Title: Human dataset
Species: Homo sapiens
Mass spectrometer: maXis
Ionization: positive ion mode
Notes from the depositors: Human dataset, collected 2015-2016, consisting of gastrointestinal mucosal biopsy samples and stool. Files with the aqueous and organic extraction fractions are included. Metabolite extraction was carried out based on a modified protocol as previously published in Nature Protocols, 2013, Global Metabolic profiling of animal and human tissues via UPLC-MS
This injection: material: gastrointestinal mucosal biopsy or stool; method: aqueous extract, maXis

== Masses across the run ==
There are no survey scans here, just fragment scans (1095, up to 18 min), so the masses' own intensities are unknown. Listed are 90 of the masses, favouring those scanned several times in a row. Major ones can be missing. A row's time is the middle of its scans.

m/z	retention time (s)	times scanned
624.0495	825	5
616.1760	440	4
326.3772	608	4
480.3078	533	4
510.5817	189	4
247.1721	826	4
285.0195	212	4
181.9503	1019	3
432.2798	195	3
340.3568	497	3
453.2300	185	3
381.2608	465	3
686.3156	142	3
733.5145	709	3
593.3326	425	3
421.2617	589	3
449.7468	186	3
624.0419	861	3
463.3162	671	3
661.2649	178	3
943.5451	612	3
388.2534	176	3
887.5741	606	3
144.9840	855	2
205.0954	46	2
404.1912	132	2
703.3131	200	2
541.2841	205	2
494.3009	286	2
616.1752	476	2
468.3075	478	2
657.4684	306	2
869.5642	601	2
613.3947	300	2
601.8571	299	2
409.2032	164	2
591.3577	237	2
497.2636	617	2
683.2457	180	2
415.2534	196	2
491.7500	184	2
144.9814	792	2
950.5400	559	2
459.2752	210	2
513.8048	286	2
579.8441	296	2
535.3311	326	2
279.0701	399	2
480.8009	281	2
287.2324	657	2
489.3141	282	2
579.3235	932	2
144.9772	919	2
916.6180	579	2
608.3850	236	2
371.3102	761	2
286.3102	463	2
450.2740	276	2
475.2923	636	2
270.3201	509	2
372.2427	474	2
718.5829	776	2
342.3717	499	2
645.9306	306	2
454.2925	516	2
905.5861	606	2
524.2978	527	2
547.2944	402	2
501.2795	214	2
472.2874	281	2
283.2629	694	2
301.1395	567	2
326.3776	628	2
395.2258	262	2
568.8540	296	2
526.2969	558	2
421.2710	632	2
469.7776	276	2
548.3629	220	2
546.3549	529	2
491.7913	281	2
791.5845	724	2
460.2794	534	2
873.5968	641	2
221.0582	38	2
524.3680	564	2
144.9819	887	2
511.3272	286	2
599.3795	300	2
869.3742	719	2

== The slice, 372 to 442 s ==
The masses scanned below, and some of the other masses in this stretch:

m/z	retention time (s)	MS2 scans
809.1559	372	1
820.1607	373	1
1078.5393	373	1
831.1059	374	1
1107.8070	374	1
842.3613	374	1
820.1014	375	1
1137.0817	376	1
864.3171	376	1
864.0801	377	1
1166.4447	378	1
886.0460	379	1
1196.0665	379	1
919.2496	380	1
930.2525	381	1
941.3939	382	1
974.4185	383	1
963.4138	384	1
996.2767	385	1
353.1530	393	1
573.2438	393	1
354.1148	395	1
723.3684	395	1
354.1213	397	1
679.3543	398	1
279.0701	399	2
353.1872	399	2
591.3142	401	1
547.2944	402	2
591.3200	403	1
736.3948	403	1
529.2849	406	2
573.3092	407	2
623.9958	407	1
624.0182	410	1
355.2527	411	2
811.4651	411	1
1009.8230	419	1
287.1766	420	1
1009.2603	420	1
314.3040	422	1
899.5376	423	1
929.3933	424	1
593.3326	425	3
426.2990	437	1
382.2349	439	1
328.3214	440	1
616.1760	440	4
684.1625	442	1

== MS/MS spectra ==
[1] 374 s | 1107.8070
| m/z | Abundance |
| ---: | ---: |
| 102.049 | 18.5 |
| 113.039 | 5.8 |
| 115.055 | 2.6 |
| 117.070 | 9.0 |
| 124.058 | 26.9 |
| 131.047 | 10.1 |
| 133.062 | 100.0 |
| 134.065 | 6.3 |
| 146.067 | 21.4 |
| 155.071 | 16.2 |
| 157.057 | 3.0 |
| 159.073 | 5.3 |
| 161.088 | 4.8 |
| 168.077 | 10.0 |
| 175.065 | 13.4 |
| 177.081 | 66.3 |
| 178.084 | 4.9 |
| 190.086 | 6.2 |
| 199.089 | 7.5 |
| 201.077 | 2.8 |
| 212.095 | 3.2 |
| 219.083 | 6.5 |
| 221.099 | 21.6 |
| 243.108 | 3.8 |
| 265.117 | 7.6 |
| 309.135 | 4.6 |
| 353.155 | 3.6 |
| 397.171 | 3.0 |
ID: Fragments with one fitting formula: 117.070 C9H9+, 113.039 C9H5+. No confident formula. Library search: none.

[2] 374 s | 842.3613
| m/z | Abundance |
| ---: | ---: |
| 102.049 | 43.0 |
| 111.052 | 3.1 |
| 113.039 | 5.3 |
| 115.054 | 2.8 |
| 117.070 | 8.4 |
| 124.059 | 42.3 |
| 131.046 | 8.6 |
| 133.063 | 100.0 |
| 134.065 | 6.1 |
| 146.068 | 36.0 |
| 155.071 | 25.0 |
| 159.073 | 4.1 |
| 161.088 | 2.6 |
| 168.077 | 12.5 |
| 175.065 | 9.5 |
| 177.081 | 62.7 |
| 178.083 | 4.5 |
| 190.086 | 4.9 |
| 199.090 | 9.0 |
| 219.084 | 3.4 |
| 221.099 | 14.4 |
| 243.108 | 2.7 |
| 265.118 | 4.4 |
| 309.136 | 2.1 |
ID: Fragments with one fitting formula: 117.070 C9H9+, 113.039 C9H5+. No confident formula. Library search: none.

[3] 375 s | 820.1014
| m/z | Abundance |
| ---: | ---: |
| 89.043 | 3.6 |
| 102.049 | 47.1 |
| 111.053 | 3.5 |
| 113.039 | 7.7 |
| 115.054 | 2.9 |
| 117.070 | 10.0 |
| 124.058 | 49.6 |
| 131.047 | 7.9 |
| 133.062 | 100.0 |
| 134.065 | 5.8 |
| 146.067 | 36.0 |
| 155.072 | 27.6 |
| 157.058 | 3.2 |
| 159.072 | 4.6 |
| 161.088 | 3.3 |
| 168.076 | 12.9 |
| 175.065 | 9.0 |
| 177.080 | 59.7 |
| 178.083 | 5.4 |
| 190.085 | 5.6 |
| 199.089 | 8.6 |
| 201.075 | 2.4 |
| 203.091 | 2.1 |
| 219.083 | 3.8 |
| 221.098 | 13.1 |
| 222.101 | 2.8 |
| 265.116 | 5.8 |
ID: Fragments with one fitting formula: 117.070 C9H9+, 113.039 C9H5+. No confident formula. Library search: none.

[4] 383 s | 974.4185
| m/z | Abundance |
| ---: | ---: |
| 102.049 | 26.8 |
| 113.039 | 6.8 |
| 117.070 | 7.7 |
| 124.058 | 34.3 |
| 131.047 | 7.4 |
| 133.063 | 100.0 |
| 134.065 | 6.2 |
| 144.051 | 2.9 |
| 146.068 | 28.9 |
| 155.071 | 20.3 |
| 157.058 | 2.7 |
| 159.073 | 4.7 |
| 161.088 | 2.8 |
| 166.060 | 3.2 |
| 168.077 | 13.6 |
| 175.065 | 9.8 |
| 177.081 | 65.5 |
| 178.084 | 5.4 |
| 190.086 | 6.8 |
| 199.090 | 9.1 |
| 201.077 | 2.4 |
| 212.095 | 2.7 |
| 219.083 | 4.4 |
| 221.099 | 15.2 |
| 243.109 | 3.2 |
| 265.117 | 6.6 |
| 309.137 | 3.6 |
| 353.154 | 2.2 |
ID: Fragments with one fitting formula: 117.070 C9H9+, 113.039 C9H5+. No confident formula. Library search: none.

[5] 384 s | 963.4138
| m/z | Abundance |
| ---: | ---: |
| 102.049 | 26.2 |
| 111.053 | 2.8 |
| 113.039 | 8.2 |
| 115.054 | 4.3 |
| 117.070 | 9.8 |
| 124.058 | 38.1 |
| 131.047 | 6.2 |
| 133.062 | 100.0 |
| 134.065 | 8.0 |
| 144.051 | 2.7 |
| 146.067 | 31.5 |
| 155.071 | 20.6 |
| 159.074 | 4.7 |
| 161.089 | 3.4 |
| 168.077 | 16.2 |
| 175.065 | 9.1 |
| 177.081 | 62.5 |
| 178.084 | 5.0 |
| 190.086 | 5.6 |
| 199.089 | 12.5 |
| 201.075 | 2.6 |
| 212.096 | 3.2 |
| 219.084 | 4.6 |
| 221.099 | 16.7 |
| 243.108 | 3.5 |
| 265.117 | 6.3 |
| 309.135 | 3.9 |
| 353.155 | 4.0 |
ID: Fragments with one fitting formula: 117.070 C9H9+, 113.039 C9H5+. No confident formula. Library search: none.

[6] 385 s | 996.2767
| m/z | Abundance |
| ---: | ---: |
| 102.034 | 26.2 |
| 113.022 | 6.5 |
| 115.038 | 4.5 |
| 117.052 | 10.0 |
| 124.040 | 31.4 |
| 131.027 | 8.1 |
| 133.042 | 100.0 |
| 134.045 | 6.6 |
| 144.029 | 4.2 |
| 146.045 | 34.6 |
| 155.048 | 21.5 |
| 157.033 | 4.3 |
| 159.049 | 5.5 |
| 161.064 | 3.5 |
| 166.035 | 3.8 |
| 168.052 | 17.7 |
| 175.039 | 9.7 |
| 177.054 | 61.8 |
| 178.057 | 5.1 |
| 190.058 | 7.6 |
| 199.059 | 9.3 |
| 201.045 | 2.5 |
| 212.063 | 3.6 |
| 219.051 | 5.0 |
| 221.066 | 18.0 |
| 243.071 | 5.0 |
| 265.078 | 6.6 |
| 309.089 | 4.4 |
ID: Fragments with one fitting formula: 124.040 C6H6NO2+, 102.034 C7H4N+. No confident formula. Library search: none.

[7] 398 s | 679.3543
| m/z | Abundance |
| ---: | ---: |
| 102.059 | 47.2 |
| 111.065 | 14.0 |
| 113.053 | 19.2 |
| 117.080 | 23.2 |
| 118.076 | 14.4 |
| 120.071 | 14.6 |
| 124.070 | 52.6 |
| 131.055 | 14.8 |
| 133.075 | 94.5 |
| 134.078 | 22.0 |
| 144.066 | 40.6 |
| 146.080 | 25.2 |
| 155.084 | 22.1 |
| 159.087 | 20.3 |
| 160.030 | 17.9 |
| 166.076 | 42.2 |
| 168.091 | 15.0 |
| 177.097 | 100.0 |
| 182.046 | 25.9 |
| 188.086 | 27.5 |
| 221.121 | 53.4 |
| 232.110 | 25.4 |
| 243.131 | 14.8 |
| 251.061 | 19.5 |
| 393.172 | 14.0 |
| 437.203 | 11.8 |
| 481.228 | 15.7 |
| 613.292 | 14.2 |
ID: Fragments with one fitting formula: 146.080 C6H12NO3+, 111.065 C4H7N4+. No confident formula. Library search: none.

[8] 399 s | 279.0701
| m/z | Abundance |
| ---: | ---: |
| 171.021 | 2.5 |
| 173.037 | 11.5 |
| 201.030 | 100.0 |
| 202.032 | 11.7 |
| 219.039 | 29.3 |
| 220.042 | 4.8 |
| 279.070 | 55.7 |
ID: Likely metal adduct ion. Estimated probability 0.56.

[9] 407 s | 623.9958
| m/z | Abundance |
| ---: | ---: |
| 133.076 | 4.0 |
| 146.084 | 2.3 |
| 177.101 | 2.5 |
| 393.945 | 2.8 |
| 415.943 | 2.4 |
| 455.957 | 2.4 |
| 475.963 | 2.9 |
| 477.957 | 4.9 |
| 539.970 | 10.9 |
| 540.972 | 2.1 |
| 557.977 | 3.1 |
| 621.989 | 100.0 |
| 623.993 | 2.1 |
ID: Likely inorganic or metal-containing ion. Estimated probability 0.80.

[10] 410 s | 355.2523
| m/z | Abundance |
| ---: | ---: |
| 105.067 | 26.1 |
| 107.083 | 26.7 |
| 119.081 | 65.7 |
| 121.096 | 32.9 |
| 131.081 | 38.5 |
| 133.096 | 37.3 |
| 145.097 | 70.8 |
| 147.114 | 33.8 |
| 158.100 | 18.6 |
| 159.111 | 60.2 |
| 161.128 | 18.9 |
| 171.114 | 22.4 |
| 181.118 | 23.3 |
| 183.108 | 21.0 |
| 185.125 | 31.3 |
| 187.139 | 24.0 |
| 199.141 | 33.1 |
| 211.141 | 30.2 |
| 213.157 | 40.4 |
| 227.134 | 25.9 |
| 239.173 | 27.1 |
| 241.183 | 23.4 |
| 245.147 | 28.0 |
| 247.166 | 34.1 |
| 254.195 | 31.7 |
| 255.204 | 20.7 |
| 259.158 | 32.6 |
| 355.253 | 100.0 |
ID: Fragments with one fitting formula: 133.096 C5H13N2O2+, 121.096 C4H13N2O2+. No confident formula. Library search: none.

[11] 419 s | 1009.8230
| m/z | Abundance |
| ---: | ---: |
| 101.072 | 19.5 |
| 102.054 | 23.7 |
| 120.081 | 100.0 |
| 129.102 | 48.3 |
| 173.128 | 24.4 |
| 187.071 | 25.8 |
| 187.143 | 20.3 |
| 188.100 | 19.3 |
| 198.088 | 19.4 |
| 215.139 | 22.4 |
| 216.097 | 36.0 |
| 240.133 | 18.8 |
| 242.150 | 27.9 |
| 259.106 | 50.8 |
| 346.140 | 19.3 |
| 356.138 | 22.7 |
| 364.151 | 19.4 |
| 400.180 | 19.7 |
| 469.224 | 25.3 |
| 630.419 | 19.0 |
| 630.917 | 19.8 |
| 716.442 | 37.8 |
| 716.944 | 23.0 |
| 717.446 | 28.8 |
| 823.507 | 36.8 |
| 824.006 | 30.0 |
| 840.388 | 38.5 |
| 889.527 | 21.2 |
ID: Fragments with one fitting formula: 120.081 C8H10N+, 102.054 C4H8NO2+, 101.072 C4H9N2O+. Possible markers: 120.081 (phenylalanine immonium). No confident formula. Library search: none.

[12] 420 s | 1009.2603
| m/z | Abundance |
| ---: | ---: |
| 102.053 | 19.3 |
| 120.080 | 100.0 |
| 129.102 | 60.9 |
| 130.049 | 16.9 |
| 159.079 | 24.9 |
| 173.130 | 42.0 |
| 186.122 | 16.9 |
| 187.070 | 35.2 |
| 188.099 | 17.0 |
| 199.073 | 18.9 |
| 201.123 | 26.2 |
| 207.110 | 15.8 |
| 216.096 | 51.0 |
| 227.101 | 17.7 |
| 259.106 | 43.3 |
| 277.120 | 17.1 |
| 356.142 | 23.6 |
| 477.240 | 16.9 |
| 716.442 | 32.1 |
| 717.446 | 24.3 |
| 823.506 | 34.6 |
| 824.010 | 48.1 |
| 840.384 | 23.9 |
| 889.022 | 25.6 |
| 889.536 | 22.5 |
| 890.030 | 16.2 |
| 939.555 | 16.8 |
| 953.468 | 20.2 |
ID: Fragments with one fitting formula: 130.049 C5H8NO3+, 120.080 C8H10N+. Possible markers: 120.080 (phenylalanine immonium). No confident formula. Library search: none.

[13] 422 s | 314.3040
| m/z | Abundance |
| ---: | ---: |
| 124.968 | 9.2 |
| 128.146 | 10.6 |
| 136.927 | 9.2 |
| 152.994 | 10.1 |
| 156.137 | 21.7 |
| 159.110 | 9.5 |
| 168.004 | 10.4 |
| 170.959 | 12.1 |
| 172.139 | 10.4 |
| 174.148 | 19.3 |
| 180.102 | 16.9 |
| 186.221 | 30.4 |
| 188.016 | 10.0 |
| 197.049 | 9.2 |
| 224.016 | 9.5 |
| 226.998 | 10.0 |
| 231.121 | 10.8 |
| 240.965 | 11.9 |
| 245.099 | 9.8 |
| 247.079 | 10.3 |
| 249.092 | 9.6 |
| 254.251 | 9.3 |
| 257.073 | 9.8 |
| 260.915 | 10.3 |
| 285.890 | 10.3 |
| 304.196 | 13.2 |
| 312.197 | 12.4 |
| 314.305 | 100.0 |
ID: Ion formula probably C19H40NO2+.

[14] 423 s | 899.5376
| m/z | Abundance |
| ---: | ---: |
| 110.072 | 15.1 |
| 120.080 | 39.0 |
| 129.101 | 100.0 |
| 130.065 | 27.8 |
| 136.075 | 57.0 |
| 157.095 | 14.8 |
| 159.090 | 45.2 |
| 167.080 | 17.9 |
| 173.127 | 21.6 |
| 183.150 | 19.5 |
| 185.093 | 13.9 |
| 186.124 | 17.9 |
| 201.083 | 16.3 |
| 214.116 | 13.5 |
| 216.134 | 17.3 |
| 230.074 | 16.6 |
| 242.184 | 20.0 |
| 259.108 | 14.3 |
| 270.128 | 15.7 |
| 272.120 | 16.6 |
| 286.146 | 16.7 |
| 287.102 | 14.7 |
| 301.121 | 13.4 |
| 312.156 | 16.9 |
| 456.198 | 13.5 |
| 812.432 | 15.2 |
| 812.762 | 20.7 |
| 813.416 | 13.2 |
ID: Fragments with one fitting formula: 130.065 C9H8N+. Possible markers: 130.065 (indole methylene). No confident formula. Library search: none.

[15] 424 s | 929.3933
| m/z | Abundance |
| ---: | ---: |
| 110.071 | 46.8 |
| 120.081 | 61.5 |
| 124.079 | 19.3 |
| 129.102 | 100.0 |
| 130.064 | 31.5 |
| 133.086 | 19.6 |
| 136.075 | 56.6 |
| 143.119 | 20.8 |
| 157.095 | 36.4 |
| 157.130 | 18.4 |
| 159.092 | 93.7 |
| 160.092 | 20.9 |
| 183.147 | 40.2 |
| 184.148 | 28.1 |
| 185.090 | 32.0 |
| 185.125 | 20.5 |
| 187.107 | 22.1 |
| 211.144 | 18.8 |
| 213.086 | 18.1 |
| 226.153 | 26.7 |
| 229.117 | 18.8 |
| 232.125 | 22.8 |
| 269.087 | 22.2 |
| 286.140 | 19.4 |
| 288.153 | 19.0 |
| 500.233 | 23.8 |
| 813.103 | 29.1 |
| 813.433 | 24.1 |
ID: Fragments with one fitting formula: 143.119 C7H15N2O+, 120.081 C8H10N+. Possible markers: 120.081 (phenylalanine immonium). No confident formula. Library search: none.

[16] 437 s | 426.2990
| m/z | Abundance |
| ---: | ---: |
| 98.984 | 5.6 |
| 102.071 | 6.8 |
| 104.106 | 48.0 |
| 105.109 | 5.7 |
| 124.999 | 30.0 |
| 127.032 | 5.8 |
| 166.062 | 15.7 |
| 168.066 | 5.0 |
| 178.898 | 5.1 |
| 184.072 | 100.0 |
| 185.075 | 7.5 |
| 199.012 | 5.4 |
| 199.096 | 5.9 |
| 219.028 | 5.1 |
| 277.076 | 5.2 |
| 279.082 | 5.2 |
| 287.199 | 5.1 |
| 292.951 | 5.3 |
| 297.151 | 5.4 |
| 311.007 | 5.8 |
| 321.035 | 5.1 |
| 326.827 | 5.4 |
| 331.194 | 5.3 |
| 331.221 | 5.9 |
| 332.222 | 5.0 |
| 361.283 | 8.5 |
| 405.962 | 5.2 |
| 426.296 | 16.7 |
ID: Ion formula probably C20H45NO6P+. Estimated probability 0.51.
Fragment ions: m/z 426.296 C20H45NO6P+ precursor | m/z 184.072 C5H15NO4P+ | m/z 166.062 C5H13NO3P+ | m/z 124.999 C2H6O4P+ | m/z 104.106 C5H14NO+ | m/z 98.984 H4O4P+

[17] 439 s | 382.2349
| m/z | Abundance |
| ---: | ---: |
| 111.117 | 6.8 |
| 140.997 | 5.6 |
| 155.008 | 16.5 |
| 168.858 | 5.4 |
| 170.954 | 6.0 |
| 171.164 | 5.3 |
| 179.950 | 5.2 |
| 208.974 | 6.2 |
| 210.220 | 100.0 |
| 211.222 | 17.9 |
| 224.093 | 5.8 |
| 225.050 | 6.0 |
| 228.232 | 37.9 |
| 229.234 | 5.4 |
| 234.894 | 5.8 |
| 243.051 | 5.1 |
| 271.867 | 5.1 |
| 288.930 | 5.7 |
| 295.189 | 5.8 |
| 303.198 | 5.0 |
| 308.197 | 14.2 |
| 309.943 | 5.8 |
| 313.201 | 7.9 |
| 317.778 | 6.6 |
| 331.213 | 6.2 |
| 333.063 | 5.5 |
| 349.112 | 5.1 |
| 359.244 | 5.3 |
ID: Ion formula probably C17H37NO6P+. Estimated probability 0.77.
Fragment ions: m/z 308.197 C14H31NO4P+ (C3H6O2 lost) | m/z 228.232 C14H30NO+ | m/z 210.220 C14H28N+ | m/z 111.117 C8H15+

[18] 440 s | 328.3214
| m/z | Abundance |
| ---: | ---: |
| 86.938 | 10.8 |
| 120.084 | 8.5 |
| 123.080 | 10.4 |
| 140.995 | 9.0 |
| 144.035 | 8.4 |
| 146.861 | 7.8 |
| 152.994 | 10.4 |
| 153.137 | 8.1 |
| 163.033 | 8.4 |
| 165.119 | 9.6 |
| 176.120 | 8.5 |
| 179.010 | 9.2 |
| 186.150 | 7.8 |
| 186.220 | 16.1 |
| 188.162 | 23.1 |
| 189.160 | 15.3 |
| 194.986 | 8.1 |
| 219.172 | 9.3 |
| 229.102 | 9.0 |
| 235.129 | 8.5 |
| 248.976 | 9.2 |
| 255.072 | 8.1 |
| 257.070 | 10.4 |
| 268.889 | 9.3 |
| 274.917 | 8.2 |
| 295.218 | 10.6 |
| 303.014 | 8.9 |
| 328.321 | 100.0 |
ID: Ion formula probably C20H42NO2+.

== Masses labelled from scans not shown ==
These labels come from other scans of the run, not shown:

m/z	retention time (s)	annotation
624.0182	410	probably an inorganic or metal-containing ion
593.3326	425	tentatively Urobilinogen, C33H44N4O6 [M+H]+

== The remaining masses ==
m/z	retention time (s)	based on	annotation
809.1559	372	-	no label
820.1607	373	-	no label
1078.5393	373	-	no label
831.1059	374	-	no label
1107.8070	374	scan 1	no label
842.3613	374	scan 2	no label
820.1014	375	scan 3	no label
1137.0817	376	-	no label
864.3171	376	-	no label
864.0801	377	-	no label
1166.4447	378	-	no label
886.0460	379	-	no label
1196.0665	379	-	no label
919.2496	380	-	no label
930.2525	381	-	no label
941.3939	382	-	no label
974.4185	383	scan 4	no label
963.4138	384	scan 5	no label
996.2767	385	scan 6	no label
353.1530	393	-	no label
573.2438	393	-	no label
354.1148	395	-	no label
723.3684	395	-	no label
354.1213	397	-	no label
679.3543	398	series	probably an ethoxylated polymer, in a series with steps of C2H4O
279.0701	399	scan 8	probably a metal adduct ion
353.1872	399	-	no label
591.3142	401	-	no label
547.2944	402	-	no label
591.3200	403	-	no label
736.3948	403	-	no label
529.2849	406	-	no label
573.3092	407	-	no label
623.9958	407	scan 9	probably an inorganic or metal-containing ion
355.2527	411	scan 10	no label
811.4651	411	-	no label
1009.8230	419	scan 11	no label
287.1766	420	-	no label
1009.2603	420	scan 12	no label
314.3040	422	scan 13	tentatively C19H40NO2+
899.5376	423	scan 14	no label
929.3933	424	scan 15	no label
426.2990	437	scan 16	tentatively C20H45NO6P+
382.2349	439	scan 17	tentatively C17H37NO6P+
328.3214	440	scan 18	tentatively C20H42NO2+
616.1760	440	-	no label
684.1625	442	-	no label